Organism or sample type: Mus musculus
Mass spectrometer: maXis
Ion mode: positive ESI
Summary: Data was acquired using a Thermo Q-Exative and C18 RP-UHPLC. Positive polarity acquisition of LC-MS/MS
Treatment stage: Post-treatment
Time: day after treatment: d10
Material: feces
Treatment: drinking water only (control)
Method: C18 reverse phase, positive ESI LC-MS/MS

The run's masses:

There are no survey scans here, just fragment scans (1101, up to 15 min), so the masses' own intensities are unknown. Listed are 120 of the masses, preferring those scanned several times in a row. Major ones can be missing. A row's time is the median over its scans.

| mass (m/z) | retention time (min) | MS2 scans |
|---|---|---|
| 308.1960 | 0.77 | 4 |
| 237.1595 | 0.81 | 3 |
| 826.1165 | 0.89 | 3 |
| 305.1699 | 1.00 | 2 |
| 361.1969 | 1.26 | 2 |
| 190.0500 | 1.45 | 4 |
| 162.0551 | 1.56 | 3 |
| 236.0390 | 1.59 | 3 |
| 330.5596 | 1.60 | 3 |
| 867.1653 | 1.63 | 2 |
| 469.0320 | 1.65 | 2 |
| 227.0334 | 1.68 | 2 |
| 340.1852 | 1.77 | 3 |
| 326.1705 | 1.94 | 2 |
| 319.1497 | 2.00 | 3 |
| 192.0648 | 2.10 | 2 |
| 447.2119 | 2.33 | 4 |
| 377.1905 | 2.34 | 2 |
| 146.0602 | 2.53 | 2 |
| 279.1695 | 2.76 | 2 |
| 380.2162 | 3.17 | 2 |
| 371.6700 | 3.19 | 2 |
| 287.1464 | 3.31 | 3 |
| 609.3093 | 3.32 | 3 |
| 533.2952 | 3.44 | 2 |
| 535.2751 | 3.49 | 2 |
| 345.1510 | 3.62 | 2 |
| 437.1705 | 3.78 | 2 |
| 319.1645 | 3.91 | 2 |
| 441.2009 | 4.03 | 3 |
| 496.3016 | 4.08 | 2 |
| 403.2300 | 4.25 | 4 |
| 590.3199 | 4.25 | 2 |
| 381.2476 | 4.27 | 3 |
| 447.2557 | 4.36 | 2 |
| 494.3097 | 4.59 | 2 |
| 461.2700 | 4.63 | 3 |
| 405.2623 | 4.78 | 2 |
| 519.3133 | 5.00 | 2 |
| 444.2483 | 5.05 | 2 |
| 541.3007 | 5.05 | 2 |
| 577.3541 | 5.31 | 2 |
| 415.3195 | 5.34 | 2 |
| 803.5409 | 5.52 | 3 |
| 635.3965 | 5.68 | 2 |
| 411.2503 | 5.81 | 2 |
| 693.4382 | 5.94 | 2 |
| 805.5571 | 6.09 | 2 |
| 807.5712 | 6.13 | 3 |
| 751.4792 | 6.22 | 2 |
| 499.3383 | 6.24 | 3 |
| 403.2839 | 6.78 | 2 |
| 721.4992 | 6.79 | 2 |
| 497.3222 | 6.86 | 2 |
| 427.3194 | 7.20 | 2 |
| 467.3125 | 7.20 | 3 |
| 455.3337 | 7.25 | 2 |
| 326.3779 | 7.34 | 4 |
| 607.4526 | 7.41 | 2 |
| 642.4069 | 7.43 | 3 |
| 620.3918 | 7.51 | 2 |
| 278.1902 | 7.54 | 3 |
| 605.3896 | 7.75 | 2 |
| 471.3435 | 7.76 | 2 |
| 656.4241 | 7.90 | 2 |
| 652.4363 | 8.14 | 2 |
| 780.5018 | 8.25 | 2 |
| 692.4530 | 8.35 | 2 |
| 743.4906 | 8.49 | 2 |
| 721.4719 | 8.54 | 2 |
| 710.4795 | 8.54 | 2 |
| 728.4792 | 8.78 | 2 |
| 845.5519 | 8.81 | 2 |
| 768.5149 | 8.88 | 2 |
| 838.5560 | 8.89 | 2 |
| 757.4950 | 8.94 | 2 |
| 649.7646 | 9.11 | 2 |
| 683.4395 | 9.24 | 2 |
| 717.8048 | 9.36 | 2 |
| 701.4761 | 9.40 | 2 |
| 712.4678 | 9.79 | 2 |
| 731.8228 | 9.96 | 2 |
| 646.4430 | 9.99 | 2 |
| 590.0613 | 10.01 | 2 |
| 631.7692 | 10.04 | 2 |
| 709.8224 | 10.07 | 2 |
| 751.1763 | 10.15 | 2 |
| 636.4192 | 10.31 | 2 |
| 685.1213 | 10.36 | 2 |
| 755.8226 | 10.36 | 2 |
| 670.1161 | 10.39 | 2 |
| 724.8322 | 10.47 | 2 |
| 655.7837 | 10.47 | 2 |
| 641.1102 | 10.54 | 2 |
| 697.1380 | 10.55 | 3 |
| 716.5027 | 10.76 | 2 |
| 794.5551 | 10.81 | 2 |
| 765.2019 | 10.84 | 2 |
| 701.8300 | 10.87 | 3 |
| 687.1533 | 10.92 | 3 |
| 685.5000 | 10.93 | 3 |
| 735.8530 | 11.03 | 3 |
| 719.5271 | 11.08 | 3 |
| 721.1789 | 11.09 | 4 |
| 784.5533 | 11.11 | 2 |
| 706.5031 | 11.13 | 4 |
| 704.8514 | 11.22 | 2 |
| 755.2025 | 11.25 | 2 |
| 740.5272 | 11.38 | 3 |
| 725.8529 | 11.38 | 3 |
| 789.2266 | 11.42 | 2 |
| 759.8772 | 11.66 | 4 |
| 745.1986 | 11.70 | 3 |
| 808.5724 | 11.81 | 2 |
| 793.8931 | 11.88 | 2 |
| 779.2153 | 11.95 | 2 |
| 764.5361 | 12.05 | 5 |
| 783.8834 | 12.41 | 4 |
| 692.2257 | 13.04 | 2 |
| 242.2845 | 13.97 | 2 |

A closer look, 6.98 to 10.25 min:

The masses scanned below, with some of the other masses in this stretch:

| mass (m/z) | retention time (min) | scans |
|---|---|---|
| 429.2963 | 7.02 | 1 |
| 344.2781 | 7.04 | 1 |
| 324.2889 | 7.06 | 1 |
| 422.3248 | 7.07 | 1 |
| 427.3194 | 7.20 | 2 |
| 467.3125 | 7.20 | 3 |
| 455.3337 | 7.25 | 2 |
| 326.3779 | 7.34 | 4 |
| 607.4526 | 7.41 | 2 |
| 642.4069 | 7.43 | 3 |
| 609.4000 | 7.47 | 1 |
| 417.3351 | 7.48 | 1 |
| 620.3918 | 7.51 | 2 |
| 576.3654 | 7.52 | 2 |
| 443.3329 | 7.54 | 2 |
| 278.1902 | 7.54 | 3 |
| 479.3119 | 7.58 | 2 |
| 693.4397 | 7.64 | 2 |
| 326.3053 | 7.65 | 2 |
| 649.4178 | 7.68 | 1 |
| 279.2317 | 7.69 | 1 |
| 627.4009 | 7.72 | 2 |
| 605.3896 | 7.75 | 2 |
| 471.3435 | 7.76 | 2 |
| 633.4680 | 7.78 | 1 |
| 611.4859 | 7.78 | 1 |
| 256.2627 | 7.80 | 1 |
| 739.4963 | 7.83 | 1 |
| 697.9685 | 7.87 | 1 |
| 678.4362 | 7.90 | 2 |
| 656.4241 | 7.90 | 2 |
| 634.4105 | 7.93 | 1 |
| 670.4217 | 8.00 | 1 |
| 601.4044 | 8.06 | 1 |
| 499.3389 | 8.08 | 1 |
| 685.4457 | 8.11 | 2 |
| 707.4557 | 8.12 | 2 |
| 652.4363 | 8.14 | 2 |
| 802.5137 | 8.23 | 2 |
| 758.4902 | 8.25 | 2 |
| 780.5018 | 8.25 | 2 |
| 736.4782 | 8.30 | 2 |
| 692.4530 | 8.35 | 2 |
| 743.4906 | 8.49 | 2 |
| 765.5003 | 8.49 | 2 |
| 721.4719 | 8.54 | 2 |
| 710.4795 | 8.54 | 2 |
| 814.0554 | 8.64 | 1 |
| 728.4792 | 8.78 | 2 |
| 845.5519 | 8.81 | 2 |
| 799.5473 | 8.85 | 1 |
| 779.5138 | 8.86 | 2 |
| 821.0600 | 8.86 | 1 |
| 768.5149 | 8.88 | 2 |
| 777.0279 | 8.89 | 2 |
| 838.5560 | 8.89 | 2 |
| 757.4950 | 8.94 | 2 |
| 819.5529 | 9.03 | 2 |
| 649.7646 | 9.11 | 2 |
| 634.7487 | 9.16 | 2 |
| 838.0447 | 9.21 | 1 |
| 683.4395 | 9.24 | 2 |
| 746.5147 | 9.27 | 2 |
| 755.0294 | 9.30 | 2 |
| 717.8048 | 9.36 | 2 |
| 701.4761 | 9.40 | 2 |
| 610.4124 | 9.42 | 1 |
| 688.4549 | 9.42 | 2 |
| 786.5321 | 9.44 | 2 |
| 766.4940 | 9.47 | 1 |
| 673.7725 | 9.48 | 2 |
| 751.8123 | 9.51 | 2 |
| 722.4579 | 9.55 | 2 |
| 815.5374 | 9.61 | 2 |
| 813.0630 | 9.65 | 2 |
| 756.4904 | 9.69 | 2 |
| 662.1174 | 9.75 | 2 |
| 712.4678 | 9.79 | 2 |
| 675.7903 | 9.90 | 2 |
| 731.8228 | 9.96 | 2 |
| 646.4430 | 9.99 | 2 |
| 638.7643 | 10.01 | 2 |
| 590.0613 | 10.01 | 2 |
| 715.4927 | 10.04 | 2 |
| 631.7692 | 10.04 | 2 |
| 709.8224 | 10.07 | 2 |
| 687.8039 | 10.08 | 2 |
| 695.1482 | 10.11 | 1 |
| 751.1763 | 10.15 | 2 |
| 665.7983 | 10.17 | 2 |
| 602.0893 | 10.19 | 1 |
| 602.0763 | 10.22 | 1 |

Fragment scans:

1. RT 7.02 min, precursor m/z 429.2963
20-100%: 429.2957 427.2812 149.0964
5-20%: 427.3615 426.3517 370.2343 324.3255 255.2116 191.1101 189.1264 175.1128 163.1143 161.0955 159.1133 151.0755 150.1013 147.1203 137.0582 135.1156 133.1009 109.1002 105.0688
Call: Ion formula probably C27H41O4+. This spectrum alone may not be enough to confirm it.
Assigned peaks:
- 105.0688 C8H9+
- 109.1002 C8H13+
- 133.1009 C10H13+
- 135.1156 C10H15+
- 149.0964 C10H13O+
- 151.0755 C9H11O2+
- 161.0955 C11H13O+
- 189.1264 C13H17O+
- 255.2116 C19H27+
- 429.2957 C27H41O4+ precursor

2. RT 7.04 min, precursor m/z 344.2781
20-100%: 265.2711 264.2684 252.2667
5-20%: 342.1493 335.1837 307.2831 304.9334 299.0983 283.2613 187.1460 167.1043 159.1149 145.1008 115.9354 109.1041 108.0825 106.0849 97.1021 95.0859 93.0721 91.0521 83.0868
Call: Ion formula probably C19H38NO4+.
Assigned peaks:
- 95.0859 C7H11+
- 106.0849 C4H12NO2+
- 145.1008 C11H13+
- 252.2667 C17H34N+ loss of C2H4O4
- 264.2684 C18H34N+ loss of CH4O4
- 283.2613 C18H35O2+ loss of CH3NO2

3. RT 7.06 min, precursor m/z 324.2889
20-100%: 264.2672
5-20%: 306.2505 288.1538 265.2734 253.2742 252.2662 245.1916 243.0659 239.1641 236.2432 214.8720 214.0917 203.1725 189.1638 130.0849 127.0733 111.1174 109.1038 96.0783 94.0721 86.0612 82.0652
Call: Ion formula C20H38NO2+; adduct and structure open. Likely class: Sphingolipids.
Assigned peaks:
- 82.0652 C5H8N+
- 111.1174 C8H15+
- 130.0849 C6H12NO2+
- 252.2662 C17H34N+ loss of C3H4O2
- 264.2672 C18H34N+ loss of C2H4O2

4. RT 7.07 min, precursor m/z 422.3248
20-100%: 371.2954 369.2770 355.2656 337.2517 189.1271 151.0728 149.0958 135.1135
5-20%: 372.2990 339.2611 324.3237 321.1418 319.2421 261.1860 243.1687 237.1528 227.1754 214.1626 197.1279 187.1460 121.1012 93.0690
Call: Ion formula probably C25H44NO4+.

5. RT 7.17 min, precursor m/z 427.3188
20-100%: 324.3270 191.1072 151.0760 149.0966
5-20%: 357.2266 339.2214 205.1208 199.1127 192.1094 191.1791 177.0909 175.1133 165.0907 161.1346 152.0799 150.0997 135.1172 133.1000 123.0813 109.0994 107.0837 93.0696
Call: Ion formula C28H43O3+; adduct and structure open. Likely class: Prenol lipids.
Assigned peaks:
- 93.0696 C7H9+
- 123.0813 C8H11O+
- 133.1000 C10H13+
- 135.1172 C10H15+
- 149.0966 C10H13O+
- 151.0760 C9H11O2+
- 165.0907 C10H13O2+
- 177.0909 C11H13O2+
- 191.1072 C12H15O2+
- 191.1791 C14H23+
- 199.1127 C14H15O+
- 205.1208 C13H17O2+

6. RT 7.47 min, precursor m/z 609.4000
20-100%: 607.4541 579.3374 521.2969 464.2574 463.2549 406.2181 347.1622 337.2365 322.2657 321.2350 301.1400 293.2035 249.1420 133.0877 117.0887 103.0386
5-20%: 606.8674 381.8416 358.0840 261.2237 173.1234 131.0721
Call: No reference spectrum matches. No confident formula. Fragments with one fitting formula: 103.0386 C4H7O3+.

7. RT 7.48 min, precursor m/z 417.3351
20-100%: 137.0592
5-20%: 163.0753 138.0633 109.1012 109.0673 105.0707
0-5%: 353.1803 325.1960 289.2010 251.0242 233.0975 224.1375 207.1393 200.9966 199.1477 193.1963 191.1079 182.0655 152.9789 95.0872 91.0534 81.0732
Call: Ion formula C27H45O3+; adduct and structure open.
Assigned peaks:
- 91.0534 C7H7+
- 105.0707 C8H9+
- 109.1012 C8H13+
- 137.0592 C8H9O2+
- 163.0753 C10H11O2+

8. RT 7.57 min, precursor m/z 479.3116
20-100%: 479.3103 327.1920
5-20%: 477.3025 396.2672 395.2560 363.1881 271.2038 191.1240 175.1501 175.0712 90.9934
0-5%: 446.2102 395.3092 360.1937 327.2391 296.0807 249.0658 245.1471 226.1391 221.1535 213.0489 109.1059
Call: Ion formula probably C29H44NaO4+. This scan alone may not settle the call.

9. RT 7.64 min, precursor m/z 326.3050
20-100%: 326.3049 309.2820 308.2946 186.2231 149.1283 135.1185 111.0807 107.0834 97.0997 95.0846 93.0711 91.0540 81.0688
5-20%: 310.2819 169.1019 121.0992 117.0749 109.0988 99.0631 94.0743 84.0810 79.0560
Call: Ion formula C20H40NO2+; adduct and structure open.

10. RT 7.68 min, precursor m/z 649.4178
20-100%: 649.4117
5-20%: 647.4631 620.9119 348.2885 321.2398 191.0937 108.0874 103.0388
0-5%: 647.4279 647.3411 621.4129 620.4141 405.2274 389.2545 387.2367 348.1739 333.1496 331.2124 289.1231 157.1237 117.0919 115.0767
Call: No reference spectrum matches. No confident formula. Fragments with one fitting formula: 103.0388 C4H7O3+.

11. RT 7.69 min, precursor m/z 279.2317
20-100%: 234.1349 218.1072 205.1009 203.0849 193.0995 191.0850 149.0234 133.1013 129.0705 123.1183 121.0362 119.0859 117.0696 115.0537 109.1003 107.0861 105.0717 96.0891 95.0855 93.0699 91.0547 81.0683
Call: Ion formula C18H31O2+; adduct and structure open. This scan alone may not settle the call. Some main peaks are unassigned, so the spectrum may be mixed.

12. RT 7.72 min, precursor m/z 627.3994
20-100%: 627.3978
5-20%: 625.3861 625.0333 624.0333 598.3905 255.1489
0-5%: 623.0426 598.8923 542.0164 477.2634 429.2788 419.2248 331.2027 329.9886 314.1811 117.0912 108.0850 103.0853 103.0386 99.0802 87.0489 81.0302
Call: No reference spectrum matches. No confident formula. Fragments with one fitting formula: 117.0912 C6H13O2+, 103.0853 C4H11N2O+, 103.0386 C4H7O3+.

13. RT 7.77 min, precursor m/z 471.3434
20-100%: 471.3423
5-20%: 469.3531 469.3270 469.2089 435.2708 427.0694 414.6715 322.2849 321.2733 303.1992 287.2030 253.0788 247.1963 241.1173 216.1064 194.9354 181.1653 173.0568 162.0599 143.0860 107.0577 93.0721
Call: Ion formula probably C30H47O4+. This scan alone may not settle the call.

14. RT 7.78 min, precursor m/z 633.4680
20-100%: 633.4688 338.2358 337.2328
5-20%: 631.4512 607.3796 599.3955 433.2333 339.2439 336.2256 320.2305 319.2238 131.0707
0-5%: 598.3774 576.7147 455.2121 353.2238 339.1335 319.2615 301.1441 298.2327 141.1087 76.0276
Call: Ion formula probably C36H66NaO7+.
Assigned peaks:
- 131.0707 C6H11O3+
- 337.2328 C18H34NaO4+
- 633.4688 C36H66NaO7+ precursor

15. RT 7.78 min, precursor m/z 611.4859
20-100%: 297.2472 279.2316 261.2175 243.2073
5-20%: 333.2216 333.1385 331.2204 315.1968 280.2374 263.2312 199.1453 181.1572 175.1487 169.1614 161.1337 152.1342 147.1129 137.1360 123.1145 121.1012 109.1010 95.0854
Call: Ion formula probably C36H67O7+. This ion alone may not settle the call. Some main peaks are unassigned, so the spectrum may be mixed.

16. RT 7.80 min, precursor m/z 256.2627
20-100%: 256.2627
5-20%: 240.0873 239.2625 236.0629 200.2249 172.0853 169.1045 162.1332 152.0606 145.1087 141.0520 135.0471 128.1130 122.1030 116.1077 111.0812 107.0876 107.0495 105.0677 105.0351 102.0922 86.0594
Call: Ion formula probably C16H34NO+.

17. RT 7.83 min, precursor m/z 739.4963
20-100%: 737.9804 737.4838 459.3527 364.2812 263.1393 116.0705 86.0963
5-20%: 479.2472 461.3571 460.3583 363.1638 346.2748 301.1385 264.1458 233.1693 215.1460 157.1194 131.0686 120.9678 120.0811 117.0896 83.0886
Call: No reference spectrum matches. No confident formula. Fragments with one fitting formula: 120.0811 C8H10N+, 116.0705 C5H10NO2+, 86.0963 C5H12N+. Commonly read as 120.0811 (phenylalanine immonium), 86.0963 (leucine or isoleucine immonium), though other structures fit.

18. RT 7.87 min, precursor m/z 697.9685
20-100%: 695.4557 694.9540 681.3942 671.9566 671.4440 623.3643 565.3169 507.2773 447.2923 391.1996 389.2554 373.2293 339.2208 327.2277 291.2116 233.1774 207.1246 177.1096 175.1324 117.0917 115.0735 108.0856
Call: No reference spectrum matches. No confident formula. Fragments with one fitting formula: 117.0917 C6H13O2+.

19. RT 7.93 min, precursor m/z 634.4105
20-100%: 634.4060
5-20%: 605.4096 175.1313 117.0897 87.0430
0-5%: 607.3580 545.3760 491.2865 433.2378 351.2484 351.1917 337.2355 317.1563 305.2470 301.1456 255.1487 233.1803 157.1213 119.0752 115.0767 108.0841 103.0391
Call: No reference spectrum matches. No confident formula. Fragments with one fitting formula: 103.0391 C4H7O3+, 87.0430 C4H7O2+.

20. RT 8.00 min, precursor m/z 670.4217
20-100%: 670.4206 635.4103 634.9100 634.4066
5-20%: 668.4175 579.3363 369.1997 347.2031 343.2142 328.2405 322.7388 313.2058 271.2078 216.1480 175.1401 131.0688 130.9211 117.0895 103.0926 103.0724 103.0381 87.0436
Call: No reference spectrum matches. No confident formula. Fragments with one fitting formula: 103.0381 C4H7O3+, 87.0436 C4H7O2+.

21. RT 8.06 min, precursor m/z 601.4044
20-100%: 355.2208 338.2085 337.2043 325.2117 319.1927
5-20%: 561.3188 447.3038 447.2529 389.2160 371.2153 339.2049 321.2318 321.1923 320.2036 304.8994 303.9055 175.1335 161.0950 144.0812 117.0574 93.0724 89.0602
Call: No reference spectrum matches. No confident formula. Fragments with one fitting formula: 144.0812 C10H10N+, 89.0602 C4H9O2+.

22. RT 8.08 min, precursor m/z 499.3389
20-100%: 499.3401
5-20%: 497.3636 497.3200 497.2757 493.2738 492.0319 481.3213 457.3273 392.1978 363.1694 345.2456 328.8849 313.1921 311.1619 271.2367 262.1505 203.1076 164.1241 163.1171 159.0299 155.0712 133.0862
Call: Ion formula probably C24H52O8P+. This spectrum alone may not be enough to confirm it.

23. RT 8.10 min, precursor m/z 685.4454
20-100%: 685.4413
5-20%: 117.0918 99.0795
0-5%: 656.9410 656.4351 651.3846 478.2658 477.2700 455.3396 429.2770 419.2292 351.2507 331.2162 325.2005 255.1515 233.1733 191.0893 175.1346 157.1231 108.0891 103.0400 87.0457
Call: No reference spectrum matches. No confident formula. Fragments with one fitting formula: 157.1231 C9H17O2+, 117.0918 C6H13O2+.

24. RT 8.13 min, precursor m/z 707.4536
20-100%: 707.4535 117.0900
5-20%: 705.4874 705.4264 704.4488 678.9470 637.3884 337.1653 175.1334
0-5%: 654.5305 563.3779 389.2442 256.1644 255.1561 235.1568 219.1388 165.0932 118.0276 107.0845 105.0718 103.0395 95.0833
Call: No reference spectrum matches. No confident formula. Fragments with one fitting formula: 103.0395 C4H7O3+.

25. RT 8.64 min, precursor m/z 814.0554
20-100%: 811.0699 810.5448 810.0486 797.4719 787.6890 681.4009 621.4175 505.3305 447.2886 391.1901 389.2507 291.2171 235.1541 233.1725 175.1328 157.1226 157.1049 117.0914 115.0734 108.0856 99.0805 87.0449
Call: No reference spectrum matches. No confident formula. Fragments with one fitting formula: 157.1226 C9H17O2+, 117.0914 C6H13O2+, 87.0449 C4H7O2+.

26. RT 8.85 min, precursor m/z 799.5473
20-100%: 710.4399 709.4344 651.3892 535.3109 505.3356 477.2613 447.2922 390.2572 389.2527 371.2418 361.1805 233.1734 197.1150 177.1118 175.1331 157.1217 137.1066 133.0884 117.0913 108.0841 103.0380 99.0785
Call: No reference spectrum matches. No confident formula. Fragments with one fitting formula: 137.1066 C8H13N2+, 117.0913 C6H13O2+, 103.0380 C4H7O3+.

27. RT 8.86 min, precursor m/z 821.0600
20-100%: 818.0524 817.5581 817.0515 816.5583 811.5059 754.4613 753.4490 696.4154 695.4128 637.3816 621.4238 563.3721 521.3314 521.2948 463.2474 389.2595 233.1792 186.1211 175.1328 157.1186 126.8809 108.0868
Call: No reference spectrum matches. No confident formula.

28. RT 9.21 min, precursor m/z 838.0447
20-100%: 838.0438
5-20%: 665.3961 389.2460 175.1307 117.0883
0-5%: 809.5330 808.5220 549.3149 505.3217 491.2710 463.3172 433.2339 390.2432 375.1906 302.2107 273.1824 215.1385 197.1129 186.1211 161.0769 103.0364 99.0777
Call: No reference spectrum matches. No confident formula.

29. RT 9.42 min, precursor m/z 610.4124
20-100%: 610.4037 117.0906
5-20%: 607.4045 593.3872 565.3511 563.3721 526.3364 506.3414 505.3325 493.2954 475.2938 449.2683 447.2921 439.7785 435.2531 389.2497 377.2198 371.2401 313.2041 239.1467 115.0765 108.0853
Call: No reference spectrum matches. No confident formula. Precursor loses NH3 to 593.3872, C2H7N to 565.3511.

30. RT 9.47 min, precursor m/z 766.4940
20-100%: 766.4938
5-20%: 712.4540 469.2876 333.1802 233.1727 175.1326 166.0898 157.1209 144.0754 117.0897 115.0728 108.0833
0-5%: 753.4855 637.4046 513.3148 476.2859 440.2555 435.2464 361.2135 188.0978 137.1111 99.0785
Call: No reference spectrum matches. No confident formula. Fragments with one fitting formula: 144.0754 C5H10N3O2+.

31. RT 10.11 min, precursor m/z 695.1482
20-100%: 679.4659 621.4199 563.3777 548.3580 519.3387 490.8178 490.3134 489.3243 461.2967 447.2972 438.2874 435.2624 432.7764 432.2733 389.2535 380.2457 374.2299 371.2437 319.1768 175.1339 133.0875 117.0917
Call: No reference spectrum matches. No confident formula. Fragments with one fitting formula: 117.0917 C6H13O2+.

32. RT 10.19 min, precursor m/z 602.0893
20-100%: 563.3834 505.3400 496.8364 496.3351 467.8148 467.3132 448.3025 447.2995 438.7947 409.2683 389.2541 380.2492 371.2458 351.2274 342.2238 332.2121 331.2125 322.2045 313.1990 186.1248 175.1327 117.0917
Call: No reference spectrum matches. No confident formula. Fragments with one fitting formula: 117.0917 C6H13O2+.

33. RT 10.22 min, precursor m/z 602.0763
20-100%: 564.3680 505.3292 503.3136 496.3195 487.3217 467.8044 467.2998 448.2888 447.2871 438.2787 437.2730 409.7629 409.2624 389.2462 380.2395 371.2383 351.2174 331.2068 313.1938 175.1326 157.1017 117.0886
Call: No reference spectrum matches. No confident formula. Fragments with one fitting formula: 157.1017 C12H13+.

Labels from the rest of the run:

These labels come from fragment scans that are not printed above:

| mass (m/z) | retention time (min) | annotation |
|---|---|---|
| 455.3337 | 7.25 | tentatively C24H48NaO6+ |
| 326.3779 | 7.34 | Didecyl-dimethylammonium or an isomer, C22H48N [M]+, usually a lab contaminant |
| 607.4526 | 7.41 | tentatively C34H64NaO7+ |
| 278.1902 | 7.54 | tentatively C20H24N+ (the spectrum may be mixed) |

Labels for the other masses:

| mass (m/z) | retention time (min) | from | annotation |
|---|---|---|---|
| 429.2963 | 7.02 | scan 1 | tentatively C27H41O4+ |
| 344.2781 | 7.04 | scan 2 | tentatively C19H38NO4+ |
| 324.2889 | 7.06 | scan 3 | C20H38NO2+ |
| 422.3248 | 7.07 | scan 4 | tentatively C25H44NO4+ |
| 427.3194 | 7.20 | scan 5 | C28H43O3+ |
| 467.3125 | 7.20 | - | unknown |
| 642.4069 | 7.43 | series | likely a PEG-type polymer or detergent, in a series 44.026 Da apart in neutral mass |
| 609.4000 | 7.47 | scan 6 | unknown |
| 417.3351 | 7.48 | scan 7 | C27H45O3+ |
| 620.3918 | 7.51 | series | likely a PEG-type polymer or detergent, in a series 44.026 Da apart in neutral mass |
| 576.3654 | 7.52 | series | likely a PEG-type polymer or detergent, in a series 44.026 Da apart in neutral mass |
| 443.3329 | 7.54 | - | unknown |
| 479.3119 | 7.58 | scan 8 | tentatively C29H44NaO4+ |
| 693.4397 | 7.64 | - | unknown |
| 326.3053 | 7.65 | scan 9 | probably C20H40NO2+ |
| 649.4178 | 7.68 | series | likely a PEG-type polymer or detergent, in a series 44.026 Da apart in neutral mass |
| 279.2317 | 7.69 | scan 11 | probably C18H31O2+ (the spectrum may be mixed) |
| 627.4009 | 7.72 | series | likely a PEG-type polymer or detergent, in a series 44.026 Da apart in neutral mass |
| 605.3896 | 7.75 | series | likely a PEG-type polymer or detergent, in a series 44.026 Da apart in neutral mass |
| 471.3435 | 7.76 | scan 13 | tentatively C30H47O4+ |
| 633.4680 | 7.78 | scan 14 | tentatively C36H66NaO7+ |
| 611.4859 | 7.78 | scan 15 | tentatively C36H67O7+ (the spectrum may be mixed) |
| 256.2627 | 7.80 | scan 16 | tentatively C16H34NO+ |
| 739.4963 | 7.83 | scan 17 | unknown |
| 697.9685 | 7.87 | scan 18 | unknown |
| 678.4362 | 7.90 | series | likely a PEG-type polymer or detergent, in a series 44.026 Da apart in neutral mass |
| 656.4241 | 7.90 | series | likely a PEG-type polymer or detergent, in a series 44.026 Da apart in neutral mass |
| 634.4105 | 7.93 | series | likely a PEG-type polymer or detergent, in a series 44.026 Da apart in neutral mass |
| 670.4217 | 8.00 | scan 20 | unknown |
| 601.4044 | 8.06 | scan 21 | unknown |
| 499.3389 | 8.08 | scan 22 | tentatively C24H52O8P+ |
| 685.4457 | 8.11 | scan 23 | unknown |
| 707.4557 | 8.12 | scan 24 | unknown |
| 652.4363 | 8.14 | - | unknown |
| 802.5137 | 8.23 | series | likely a PEG-type polymer or detergent, in a series 44.026 Da apart in neutral mass |
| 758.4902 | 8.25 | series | likely a PEG-type polymer or detergent, in a series 44.026 Da apart in neutral mass |
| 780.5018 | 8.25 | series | likely a PEG-type polymer or detergent, in a series 44.026 Da apart in neutral mass |
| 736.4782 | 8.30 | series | likely a PEG-type polymer or detergent, in a series 44.026 Da apart in neutral mass |
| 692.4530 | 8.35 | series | likely a PEG-type polymer or detergent, in a series 44.026 Da apart in neutral mass |
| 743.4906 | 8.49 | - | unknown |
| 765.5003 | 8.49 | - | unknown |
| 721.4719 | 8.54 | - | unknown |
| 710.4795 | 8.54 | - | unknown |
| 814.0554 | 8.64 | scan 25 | unknown |
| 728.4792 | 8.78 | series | likely a PEG-type polymer or detergent, in a series 44.026 Da apart in neutral mass |
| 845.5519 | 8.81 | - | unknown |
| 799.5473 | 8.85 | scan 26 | unknown |
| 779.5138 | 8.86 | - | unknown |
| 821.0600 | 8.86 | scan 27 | unknown |
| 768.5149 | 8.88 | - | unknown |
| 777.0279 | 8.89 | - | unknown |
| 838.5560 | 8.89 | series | likely a PEG-type polymer or detergent, in a series 44.026 Da apart in neutral mass |
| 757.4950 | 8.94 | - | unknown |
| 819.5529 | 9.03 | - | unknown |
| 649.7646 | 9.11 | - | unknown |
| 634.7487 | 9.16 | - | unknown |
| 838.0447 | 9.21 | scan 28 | unknown |
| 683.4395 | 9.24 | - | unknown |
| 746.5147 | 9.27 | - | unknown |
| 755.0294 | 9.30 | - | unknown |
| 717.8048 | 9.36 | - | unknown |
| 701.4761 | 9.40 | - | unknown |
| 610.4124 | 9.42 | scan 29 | unknown |
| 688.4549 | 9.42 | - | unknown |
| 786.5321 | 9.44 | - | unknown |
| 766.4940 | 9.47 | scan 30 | unknown |
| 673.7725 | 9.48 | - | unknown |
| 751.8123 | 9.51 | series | likely a PEG-type polymer or detergent, in a series 44.026 Da apart in neutral mass |
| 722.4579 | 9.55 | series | likely a PEG-type polymer or detergent, in a series 44.026 Da apart in neutral mass |
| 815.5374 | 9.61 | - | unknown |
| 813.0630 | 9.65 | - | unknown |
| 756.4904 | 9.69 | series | likely a PEG-type polymer or detergent, in a series 44.026 Da apart in neutral mass |
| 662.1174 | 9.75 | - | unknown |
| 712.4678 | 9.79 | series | likely a PEG-type polymer or detergent, in a series 44.026 Da apart in neutral mass |
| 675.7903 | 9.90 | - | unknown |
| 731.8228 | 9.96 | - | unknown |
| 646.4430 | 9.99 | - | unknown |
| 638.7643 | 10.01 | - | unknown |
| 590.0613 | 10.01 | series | likely a PEG-type polymer or detergent, in a series 44.026 Da apart in neutral mass |
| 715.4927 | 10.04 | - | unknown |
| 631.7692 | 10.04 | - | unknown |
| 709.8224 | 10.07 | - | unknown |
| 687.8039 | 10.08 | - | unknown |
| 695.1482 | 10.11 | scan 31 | unknown |
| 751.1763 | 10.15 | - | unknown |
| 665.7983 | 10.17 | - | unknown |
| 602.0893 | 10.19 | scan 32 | unknown |
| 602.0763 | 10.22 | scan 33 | unknown |